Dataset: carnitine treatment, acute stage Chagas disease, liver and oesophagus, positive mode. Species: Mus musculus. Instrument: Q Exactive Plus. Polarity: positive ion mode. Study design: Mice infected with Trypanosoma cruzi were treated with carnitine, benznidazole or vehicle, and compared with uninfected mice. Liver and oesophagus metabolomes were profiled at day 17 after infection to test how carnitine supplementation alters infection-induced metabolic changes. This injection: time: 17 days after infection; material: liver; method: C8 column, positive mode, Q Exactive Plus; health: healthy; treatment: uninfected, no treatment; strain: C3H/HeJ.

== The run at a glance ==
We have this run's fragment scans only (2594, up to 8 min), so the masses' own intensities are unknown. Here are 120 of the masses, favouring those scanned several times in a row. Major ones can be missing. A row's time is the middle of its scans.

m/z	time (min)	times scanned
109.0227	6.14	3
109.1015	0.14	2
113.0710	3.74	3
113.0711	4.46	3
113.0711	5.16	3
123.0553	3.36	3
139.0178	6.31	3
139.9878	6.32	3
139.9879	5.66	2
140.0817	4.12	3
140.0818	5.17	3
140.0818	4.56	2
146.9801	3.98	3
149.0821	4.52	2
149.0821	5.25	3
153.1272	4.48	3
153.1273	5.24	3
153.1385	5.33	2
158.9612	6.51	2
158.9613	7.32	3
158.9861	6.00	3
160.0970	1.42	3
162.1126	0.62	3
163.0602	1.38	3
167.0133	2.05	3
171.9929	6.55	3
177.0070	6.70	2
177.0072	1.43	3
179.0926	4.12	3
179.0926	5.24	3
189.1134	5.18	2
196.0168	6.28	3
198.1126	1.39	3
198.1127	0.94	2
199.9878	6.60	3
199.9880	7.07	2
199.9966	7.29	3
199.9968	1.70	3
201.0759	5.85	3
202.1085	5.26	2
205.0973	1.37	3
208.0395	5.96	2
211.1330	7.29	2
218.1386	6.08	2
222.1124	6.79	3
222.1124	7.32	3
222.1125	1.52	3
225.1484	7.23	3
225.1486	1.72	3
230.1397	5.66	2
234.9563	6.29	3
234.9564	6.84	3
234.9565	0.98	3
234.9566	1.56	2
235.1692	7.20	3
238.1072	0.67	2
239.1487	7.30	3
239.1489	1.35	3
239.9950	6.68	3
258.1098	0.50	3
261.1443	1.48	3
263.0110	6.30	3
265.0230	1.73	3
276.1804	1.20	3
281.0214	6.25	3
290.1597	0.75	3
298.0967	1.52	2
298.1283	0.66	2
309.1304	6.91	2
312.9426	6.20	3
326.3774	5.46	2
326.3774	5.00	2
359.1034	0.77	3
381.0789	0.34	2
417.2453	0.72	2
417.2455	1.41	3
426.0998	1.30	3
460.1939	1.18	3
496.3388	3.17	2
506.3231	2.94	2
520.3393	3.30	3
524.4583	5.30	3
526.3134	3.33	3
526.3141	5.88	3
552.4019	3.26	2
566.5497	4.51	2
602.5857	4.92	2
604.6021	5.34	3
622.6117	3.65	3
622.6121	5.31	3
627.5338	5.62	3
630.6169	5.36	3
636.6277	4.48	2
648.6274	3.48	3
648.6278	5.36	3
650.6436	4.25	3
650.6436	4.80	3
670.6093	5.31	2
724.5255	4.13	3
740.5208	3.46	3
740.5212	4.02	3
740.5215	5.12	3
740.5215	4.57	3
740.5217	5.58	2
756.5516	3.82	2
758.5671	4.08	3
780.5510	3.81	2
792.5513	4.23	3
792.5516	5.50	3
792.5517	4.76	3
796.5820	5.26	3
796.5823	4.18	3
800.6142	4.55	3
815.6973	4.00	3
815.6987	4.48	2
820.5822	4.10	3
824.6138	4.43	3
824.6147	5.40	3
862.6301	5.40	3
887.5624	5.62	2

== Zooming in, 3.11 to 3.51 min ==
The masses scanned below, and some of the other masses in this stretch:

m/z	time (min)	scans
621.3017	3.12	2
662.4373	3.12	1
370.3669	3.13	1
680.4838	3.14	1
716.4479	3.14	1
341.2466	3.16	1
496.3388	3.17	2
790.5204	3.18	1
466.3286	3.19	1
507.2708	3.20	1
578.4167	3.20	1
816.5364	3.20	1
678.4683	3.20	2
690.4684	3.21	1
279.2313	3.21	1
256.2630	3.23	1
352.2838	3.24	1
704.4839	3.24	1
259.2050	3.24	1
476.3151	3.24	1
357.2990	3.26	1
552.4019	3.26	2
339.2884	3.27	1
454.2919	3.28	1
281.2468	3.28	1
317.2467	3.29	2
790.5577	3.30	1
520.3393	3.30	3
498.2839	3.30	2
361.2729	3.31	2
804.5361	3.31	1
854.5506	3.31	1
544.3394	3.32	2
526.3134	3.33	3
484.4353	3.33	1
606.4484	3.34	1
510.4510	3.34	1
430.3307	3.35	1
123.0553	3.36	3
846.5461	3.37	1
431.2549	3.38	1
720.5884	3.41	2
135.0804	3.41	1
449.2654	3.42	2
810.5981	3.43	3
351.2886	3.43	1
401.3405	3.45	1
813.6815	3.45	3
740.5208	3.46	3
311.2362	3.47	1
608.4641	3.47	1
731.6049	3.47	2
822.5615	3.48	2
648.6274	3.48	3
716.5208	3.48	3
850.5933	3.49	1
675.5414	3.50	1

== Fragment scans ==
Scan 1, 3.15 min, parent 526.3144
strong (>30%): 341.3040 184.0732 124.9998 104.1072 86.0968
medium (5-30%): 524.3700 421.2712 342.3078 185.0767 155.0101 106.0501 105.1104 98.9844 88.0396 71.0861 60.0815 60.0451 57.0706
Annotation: Tentatively the lipid LPS 18:0 (C24H48NO9P, [M+H]+). Confidence 0.60.
Assigned peaks:
- 57.0706: C4H9+
- 60.0451: C2H6NO+
- 60.0815: C3H10N+
- 71.0861: C5H11+
- 86.0968: C5H12N+
- 88.0396: C3H6NO2+
- 98.9844: H4O4P+
- 104.1072: C5H14NO+
- 106.0501: C3H8NO3+
- 124.9998: C2H6O4P+
- 155.0101: C3H8O5P+
- 184.0732: C5H15NO4P+
- 341.3040: C21H41O3+
- 421.2712: C21H42O6P+

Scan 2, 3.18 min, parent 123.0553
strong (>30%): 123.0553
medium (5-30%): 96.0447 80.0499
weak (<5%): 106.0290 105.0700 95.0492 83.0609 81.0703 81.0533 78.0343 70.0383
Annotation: Tentatively Nicotinamide, NC(=O)c1cccnc1 (C6H6N2O, [M+H]+). Confidence 0.58. Class: Pyridines and derivatives.
Assigned peaks:
- 78.0343: C5H4N+ loss of CH3NO
- 80.0499: C5H6N+ loss of HNCO
- 96.0447: C5H6NO+ loss of HCN
- 106.0290: C6H4NO+ loss of NH3
- 123.0553: C6H7N2O+ (precursor)
Candidates for C6H6N2O [M+H]+, with the chance of each:
- Nicotinamide, NC(=O)c1cccnc1: 0.58
- not listed: 0.42

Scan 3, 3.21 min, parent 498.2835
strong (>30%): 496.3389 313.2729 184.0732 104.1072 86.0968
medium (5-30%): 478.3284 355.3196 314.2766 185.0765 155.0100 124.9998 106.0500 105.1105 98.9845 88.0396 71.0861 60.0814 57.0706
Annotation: Tentatively the lipid LPS 16:0 (C22H44NO9P, [M+H]+). Confidence 0.68.
Assigned peaks:
- 57.0706: C4H9+
- 60.0814: C3H10N+
- 71.0861: C5H11+
- 86.0968: C5H12N+
- 88.0396: C3H6NO2+
- 98.9845: H4O4P+
- 104.1072: C5H14NO+
- 106.0500: C3H8NO3+
- 124.9998: C2H6O4P+
- 155.0100: C3H8O5P+
- 184.0732: C5H15NO4P+
- 313.2729: C19H37O3+

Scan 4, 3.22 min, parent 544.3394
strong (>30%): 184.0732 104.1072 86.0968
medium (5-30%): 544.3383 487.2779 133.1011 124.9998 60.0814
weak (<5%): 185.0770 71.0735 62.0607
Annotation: Tentatively the lipid LPC 20:4 (C28H50NO7P, [M+H]+). Confidence 0.62.
Assigned peaks:
- 60.0814: C3H10N+
- 62.0607: C2H8NO+
- 86.0968: C5H12N+
- 104.1072: C5H14NO+
- 124.9998: C2H6O4P+
- 133.1011: C10H13+
- 184.0732: C5H15NO4P+
- 544.3383: C28H51NO7P+ (precursor)

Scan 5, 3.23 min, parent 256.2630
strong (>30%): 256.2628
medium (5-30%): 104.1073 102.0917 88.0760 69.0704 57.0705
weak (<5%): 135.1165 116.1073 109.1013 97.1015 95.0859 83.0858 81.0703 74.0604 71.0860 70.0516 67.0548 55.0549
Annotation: [M+H]+ of C16H33NO. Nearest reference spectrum Palmitamide, CCCCCCCCCCCCCCCC(N)=O; the fit is partial, so an isomer is as likely. Shorthand FA 16:0 amide. The spectrum does not place double bonds or branches. Class: Lipids and lipid-like molecules / Fatty Acyls.
Assigned peaks:
- 55.0549: C4H7+
- 57.0705: C4H9+
- 67.0548: C5H7+
- 69.0704: C5H9+
- 71.0860: C5H11+
- 74.0604: C3H8NO+
- 81.0703: C6H9+
- 83.0858: C6H11+
- 88.0760: C4H10NO+
- 95.0859: C7H11+
- 97.1015: C7H13+
- 102.0917: C5H12NO+
- 116.1073: C6H14NO+
- 256.2628: C16H34NO+ (precursor)

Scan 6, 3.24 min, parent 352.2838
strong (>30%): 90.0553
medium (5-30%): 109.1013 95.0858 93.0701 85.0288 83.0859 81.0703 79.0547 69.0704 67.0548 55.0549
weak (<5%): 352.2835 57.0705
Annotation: Lipid FA 18:2 amide of alanine (C21H37NO3, [M+H]+), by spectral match. Compound class: N-acyl amide.
Assigned peaks:
- 55.0549: C4H7+
- 57.0705: C4H9+
- 67.0548: C5H7+
- 69.0704: C5H9+
- 79.0547: C6H7+
- 81.0703: C6H9+
- 83.0859: C6H11+
- 90.0553: C3H8NO2+
- 93.0701: C7H9+
- 95.0858: C7H11+
- 109.1013: C8H13+
- 352.2835: C21H38NO3+ (precursor)

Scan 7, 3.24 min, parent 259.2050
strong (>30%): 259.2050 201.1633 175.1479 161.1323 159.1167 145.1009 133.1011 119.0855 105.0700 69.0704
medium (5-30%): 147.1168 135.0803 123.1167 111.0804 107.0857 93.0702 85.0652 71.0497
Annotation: The ion is C18H27O+. Confidence 1.00. Class: Prenol lipids.
Assigned peaks:
- 69.0704: C5H9+
- 71.0497: C4H7O+
- 85.0652: C5H9O+
- 93.0702: C7H9+
- 105.0700: C8H9+
- 107.0857: C8H11+
- 111.0804: C7H11O+
- 119.0855: C9H11+
- 123.1167: C9H15+
- 133.1011: C10H13+
- 135.0803: C9H11O+
- 145.1009: C11H13+
- 147.1168: C11H15+
- 159.1167: C12H15+
- 161.1323: C12H17+ loss of C6H10O
- 175.1479: C13H19+ loss of C5H8O
- 201.1633: C15H21+ loss of C3H6O
- 259.2050: C18H27O+ (precursor)

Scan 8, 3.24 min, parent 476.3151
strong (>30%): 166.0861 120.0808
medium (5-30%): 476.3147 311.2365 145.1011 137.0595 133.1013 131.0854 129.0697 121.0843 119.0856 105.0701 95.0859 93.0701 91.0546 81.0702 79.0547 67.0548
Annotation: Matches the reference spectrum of FA 22:6 amide of phenylalanine: C31H41NO3, ion [M+H]+. (N-acyl amide).
Assigned peaks:
- 79.0547: C6H7+
- 81.0702: C6H9+
- 91.0546: C7H7+
- 93.0701: C7H9+
- 95.0859: C7H11+
- 105.0701: C8H9+
- 119.0856: C9H11+
- 120.0808: C8H10N+
- 129.0697: C10H9+
- 131.0854: C10H11+
- 133.1013: C10H13+
- 145.1011: C11H13+
- 166.0861: C9H12NO2+
- 311.2365: C22H31O+
- 476.3147: C31H42NO3+ (precursor)

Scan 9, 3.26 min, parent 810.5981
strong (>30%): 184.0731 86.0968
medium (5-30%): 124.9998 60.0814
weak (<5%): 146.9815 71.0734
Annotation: Likely formula C46H84NO8P ([M+H]+, ion C46H85NO8P+). Confidence 0.94. Class: Glycerophospholipids.
Assigned peaks:
- 60.0814: C3H10N+
- 86.0968: C5H12N+
- 124.9998: C2H6O4P+
- 184.0731: C5H15NO4P+

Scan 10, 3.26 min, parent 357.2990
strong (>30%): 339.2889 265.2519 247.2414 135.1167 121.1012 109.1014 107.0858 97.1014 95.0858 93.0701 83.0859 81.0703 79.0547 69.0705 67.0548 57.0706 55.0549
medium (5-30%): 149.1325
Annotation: Lipid MG 18:1 (C21H40O4, [M+H]+); chains and positions are not fixed. Confidence 0.96.
Assigned peaks:
- 55.0549: C4H7+
- 57.0706: C4H9+
- 67.0548: C5H7+
- 69.0705: C5H9+
- 79.0547: C6H7+
- 81.0703: C6H9+
- 83.0859: C6H11+
- 93.0701: C7H9+
- 95.0858: C7H11+
- 97.1014: C7H13+
- 107.0858: C8H11+
- 109.1014: C8H13+
- 121.1012: C9H13+
- 135.1167: C10H15+
- 149.1325: C11H17+
- 247.2414: C18H31+
- 265.2519: C18H33O+ loss of C3H8O3
- 339.2889: C21H39O3+ loss of H2O

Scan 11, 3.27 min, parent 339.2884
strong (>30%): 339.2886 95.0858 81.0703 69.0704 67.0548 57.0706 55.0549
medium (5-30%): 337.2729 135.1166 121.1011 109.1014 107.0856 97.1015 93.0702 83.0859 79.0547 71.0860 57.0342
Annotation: Elutes with scan 10, and together they fit one molecule, C21H40O4, as [M+H]+ there and [M+H-H2O]+ here. The ion is then C21H39O3+.
Assigned peaks:
- 55.0549: C4H7+
- 57.0342: C3H5O+
- 57.0706: C4H9+
- 67.0548: C5H7+
- 69.0704: C5H9+
- 71.0860: C5H11+
- 79.0547: C6H7+
- 81.0703: C6H9+
- 83.0859: C6H11+
- 93.0702: C7H9+
- 95.0858: C7H11+
- 97.1015: C7H13+
- 107.0856: C8H11+
- 109.1014: C8H13+
- 121.1011: C9H13+
- 135.1166: C10H15+
- 339.2886: C21H39O3+ (precursor)

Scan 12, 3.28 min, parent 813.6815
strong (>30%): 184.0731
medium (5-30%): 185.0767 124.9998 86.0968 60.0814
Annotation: Level 3: SM 42:2;O2 | C47H93N2O6P | [M+H]+.
Assigned peaks:
- 60.0814: C3H10N+
- 86.0968: C5H12N+
- 124.9998: C2H6O4P+
- 184.0731: C5H15NO4P+

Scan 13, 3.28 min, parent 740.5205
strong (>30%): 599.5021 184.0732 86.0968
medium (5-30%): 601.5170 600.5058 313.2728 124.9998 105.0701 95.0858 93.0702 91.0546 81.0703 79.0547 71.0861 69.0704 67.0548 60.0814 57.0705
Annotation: The ion is C41H75NO8P+. Confidence 0.99. Class: Glycerophospholipids.
Assigned peaks:
- 57.0705: C4H9+
- 60.0814: C3H10N+
- 67.0548: C5H7+
- 69.0704: C5H9+
- 71.0861: C5H11+
- 79.0547: C6H7+
- 81.0703: C6H9+
- 86.0968: C5H12N+
- 91.0546: C7H7+
- 93.0702: C7H9+
- 95.0858: C7H11+
- 105.0701: C8H9+
- 124.9998: C2H6O4P+
- 184.0732: C5H15NO4P+
- 313.2728: C19H37O3+
- 599.5021: C39H67O4+
- 601.5170: C39H69O4+

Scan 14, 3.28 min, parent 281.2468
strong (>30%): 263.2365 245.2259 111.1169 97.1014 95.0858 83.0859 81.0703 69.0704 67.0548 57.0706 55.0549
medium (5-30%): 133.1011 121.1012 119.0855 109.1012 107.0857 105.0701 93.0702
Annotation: The ion is C18H33O2+. Confidence 1.00. Class: Fatty Acyls.
Assigned peaks:
- 55.0549: C4H7+
- 57.0706: C4H9+
- 67.0548: C5H7+
- 69.0704: C5H9+
- 81.0703: C6H9+
- 83.0859: C6H11+
- 93.0702: C7H9+
- 95.0858: C7H11+
- 97.1014: C7H13+
- 105.0701: C8H9+
- 107.0857: C8H11+
- 109.1012: C8H13+
- 111.1169: C8H15+
- 119.0855: C9H11+
- 121.1012: C9H13+
- 133.1011: C10H13+
- 245.2259: C18H29+ loss of 2 H2O
- 263.2365: C18H31O+ loss of H2O

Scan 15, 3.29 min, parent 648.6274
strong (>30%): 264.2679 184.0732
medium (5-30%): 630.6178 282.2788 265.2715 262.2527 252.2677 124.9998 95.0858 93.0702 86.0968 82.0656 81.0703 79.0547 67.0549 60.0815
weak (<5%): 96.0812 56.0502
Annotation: ceramide; Cer 18:1;O2/24:1; C42H81NO3; [M+H]+.
Assigned peaks:
- 56.0502: C3H6N+
- 67.0549: C5H7+
- 79.0547: C6H7+
- 81.0703: C6H9+
- 82.0656: C5H8N+
- 93.0702: C7H9+
- 95.0858: C7H11+
- 96.0812: C6H10N+
- 252.2677: C17H34N+
- 262.2527: C18H32N+
- 264.2679: C18H34N+
- 282.2788: C18H36NO+
- 630.6178: C42H80NO2+ loss of H2O

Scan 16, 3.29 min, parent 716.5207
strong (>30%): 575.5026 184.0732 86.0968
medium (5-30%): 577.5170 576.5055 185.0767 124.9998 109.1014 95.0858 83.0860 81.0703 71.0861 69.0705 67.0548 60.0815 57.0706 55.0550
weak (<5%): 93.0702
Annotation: The ion is C39H75NO8P+. Confidence 0.99. Class: Glycerophospholipids.
Assigned peaks:
- 55.0550: C4H7+
- 57.0706: C4H9+
- 60.0815: C3H10N+
- 67.0548: C5H7+
- 69.0705: C5H9+
- 71.0861: C5H11+
- 81.0703: C6H9+
- 83.0860: C6H11+
- 86.0968: C5H12N+
- 93.0702: C7H9+
- 95.0858: C7H11+
- 109.1014: C8H13+
- 124.9998: C2H6O4P+
- 184.0732: C5H15NO4P+
- 575.5026: C37H67O4+
- 577.5170: C37H69O4+

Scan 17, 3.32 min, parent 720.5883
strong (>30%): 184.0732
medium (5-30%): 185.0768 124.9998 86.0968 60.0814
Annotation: Level 3: PC O-32:0 | C40H82NO7P | [M+H]+.
Assigned peaks:
- 60.0814: C3H10N+
- 86.0968: C5H12N+
- 124.9998: C2H6O4P+
- 184.0732: C5H15NO4P+

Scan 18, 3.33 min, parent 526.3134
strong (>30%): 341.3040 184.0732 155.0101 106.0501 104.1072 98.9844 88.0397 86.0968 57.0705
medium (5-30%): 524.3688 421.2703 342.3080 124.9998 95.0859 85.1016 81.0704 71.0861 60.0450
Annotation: Tentatively the lipid LPS 18:0 (C24H48NO9P, [M+H]+). Confidence 0.91.
Assigned peaks:
- 57.0705: C4H9+
- 60.0450: C2H6NO+
- 71.0861: C5H11+
- 81.0704: C6H9+
- 85.1016: C6H13+
- 86.0968: C5H12N+
- 88.0397: C3H6NO2+
- 95.0859: C7H11+
- 98.9844: H4O4P+
- 104.1072: C5H14NO+
- 106.0501: C3H8NO3+
- 124.9998: C2H6O4P+
- 155.0101: C3H8O5P+
- 184.0732: C5H15NO4P+
- 341.3040: C21H41O3+
- 421.2703: C21H42O6P+

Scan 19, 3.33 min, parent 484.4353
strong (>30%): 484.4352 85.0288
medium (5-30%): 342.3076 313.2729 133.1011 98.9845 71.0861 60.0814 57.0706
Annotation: The ion is C29H58NO4+. Confidence 0.98. Class: Fatty Acyls. This scan alone may not settle the call.
Assigned peaks:
- 57.0706: C4H9+
- 60.0814: C3H10N+
- 71.0861: C5H11+
- 85.0288: C4H5O2+
- 133.1011: C10H13+
- 313.2729: C19H37O3+
- 484.4352: C29H58NO4+ (precursor)

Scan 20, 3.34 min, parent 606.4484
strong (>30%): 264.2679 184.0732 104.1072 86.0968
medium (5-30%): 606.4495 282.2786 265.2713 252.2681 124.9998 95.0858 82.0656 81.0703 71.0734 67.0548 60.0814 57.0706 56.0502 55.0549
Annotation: [M+H]+ of LPC 24:1, C32H64NO7P (rule-based lipid annotation).
Assigned peaks:
- 55.0549: C4H7+
- 56.0502: C3H6N+
- 57.0706: C4H9+
- 60.0814: C3H10N+
- 67.0548: C5H7+
- 81.0703: C6H9+
- 82.0656: C5H8N+
- 86.0968: C5H12N+
- 95.0858: C7H11+
- 104.1072: C5H14NO+
- 124.9998: C2H6O4P+
- 184.0732: C5H15NO4P+
- 252.2681: C17H34N+
- 264.2679: C18H34N+
- 282.2786: C18H36NO+
- 606.4495: C32H65NO7P+ (precursor)

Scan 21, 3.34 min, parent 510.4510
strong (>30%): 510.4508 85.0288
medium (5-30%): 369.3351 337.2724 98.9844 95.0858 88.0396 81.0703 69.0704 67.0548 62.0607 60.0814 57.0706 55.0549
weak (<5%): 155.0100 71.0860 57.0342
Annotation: The ion is C31H60NO4+. Confidence 0.90. Class: Fatty Acyls.
Assigned peaks:
- 55.0549: C4H7+
- 57.0342: C3H5O+
- 57.0706: C4H9+
- 60.0814: C3H10N+
- 62.0607: C2H8NO+
- 67.0548: C5H7+
- 69.0704: C5H9+
- 71.0860: C5H11+
- 81.0703: C6H9+
- 85.0288: C4H5O2+
- 88.0396: C3H6NO2+
- 95.0858: C7H11+
- 369.3351: C23H45O3+
- 510.4508: C31H60NO4+ (precursor)

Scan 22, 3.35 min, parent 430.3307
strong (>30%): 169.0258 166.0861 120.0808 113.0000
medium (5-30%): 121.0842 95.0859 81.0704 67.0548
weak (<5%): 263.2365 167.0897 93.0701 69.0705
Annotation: Likely formula C27H43NO3 ([M+H]+, ion C27H44NO3+). Confidence 0.98. Class: Carboxylic acids and derivatives.
Assigned peaks:
- 67.0548: C5H7+
- 69.0705: C5H9+
- 81.0704: C6H9+
- 93.0701: C7H9+
- 95.0859: C7H11+
- 120.0808: C8H10N+
- 166.0861: C9H12NO2+
- 263.2365: C18H31O+

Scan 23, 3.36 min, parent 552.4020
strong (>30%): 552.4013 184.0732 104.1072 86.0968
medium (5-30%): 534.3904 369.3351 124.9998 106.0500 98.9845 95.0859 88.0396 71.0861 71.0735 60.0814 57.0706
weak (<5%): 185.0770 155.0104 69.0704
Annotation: [M+H]+ of LPC 20:0, C28H58NO7P (rule-based lipid annotation).
Assigned peaks:
- 57.0706: C4H9+
- 60.0814: C3H10N+
- 69.0704: C5H9+
- 71.0861: C5H11+
- 86.0968: C5H12N+
- 88.0396: C3H6NO2+
- 95.0859: C7H11+
- 98.9845: H4O4P+
- 104.1072: C5H14NO+
- 106.0500: C3H8NO3+
- 124.9998: C2H6O4P+
- 155.0104: C3H8O5P+
- 184.0732: C5H15NO4P+
- 369.3351: C23H45O3+
- 534.3904: C28H57NO6P+ loss of H2O
- 552.4013: C28H59NO7P+ (precursor)

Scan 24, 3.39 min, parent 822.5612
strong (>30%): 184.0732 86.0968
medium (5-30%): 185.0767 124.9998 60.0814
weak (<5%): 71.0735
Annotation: Likely formula C46H80NO9P ([M+H]+, ion C46H81NO9P+). Confidence 0.91. Class: Glycerophospholipids.
Assigned peaks:
- 60.0814: C3H10N+
- 86.0968: C5H12N+
- 124.9998: C2H6O4P+
- 184.0732: C5H15NO4P+

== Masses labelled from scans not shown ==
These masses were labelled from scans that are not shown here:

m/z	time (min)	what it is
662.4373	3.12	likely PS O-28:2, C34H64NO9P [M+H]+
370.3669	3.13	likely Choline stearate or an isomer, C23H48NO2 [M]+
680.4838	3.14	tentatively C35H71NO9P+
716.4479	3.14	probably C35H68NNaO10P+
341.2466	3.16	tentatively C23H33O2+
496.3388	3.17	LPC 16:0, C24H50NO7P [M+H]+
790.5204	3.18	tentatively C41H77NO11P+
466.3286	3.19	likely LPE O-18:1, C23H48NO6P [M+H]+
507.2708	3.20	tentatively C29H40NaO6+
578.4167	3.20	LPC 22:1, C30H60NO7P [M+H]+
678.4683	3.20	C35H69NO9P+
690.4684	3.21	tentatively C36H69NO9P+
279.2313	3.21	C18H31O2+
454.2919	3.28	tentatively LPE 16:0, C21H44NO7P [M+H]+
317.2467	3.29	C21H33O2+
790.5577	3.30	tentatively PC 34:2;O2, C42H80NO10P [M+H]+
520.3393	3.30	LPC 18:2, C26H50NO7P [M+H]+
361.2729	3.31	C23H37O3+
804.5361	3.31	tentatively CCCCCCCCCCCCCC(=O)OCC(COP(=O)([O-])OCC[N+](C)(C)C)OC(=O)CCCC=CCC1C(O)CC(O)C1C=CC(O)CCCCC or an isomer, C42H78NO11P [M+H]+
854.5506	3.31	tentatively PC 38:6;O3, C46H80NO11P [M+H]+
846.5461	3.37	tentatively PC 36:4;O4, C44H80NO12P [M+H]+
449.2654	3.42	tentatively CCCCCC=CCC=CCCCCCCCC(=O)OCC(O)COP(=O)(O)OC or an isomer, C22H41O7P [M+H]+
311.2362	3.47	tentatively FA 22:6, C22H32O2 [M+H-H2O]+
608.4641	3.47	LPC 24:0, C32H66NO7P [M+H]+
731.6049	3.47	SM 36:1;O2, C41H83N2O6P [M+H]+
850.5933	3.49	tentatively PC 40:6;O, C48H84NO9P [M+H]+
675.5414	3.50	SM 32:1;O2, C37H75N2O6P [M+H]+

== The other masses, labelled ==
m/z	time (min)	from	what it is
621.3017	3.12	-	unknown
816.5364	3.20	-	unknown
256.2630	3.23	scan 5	tentatively Palmitamide or an isomer, C16H33NO [M+H]+, usually a lab contaminant
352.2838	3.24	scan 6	putatively FA 18:2 amide of alanine, C21H37NO3 [M+H]+
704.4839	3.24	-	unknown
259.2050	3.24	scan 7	C18H27O+
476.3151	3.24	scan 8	putatively FA 22:6 amide of phenylalanine, C31H41NO3 [M+H]+
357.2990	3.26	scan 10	MG 18:1, C21H40O4 [M+H]+
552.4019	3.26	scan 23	LPC 20:0, C28H58NO7P [M+H]+
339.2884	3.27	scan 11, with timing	probably [M+H-H2O]+ of the molecule that gives 357.2990 (MG 18:1)
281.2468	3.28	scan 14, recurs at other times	C18H33O2+ (perhaps background, or a peak's tail)
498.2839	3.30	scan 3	tentatively LPS 16:0, C22H44NO9P [M+H]+
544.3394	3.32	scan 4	tentatively LPC 20:4, C28H50NO7P [M+H]+
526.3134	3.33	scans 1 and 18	tentatively LPS 18:0, C24H48NO9P [M+H]+
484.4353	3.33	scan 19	probably C29H58NO4+
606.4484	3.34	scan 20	LPC 24:1, C32H64NO7P [M+H]+
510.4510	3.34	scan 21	C31H60NO4+
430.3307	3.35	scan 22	probably C27H43NO3 [M+H]+
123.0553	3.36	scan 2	tentatively Nicotinamide, C6H6N2O [M+H]+
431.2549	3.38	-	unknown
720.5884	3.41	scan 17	PC O-32:0, C40H82NO7P [M+H]+
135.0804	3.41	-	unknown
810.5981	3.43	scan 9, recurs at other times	probably C46H84NO8P [M+H]+ (perhaps background, or a peak's tail)
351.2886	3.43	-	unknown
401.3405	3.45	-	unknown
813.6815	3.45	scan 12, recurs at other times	SM 42:2;O2, C47H93N2O6P [M+H]+ (perhaps background, or a peak's tail)
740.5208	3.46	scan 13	C41H75NO8P+
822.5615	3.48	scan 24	probably C46H80NO9P [M+H]+
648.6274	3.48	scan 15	Cer 18:1;O2/24:1, C42H81NO3 [M+H]+
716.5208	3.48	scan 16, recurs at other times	C39H75NO8P+ (perhaps background, or a peak's tail)

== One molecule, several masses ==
- At 3.26 min, 2 masses probably come from one molecule, MG 18:1 (C21H40O4): 357.2990 [M+H]+ and 339.2884 [M+H-H2O]+.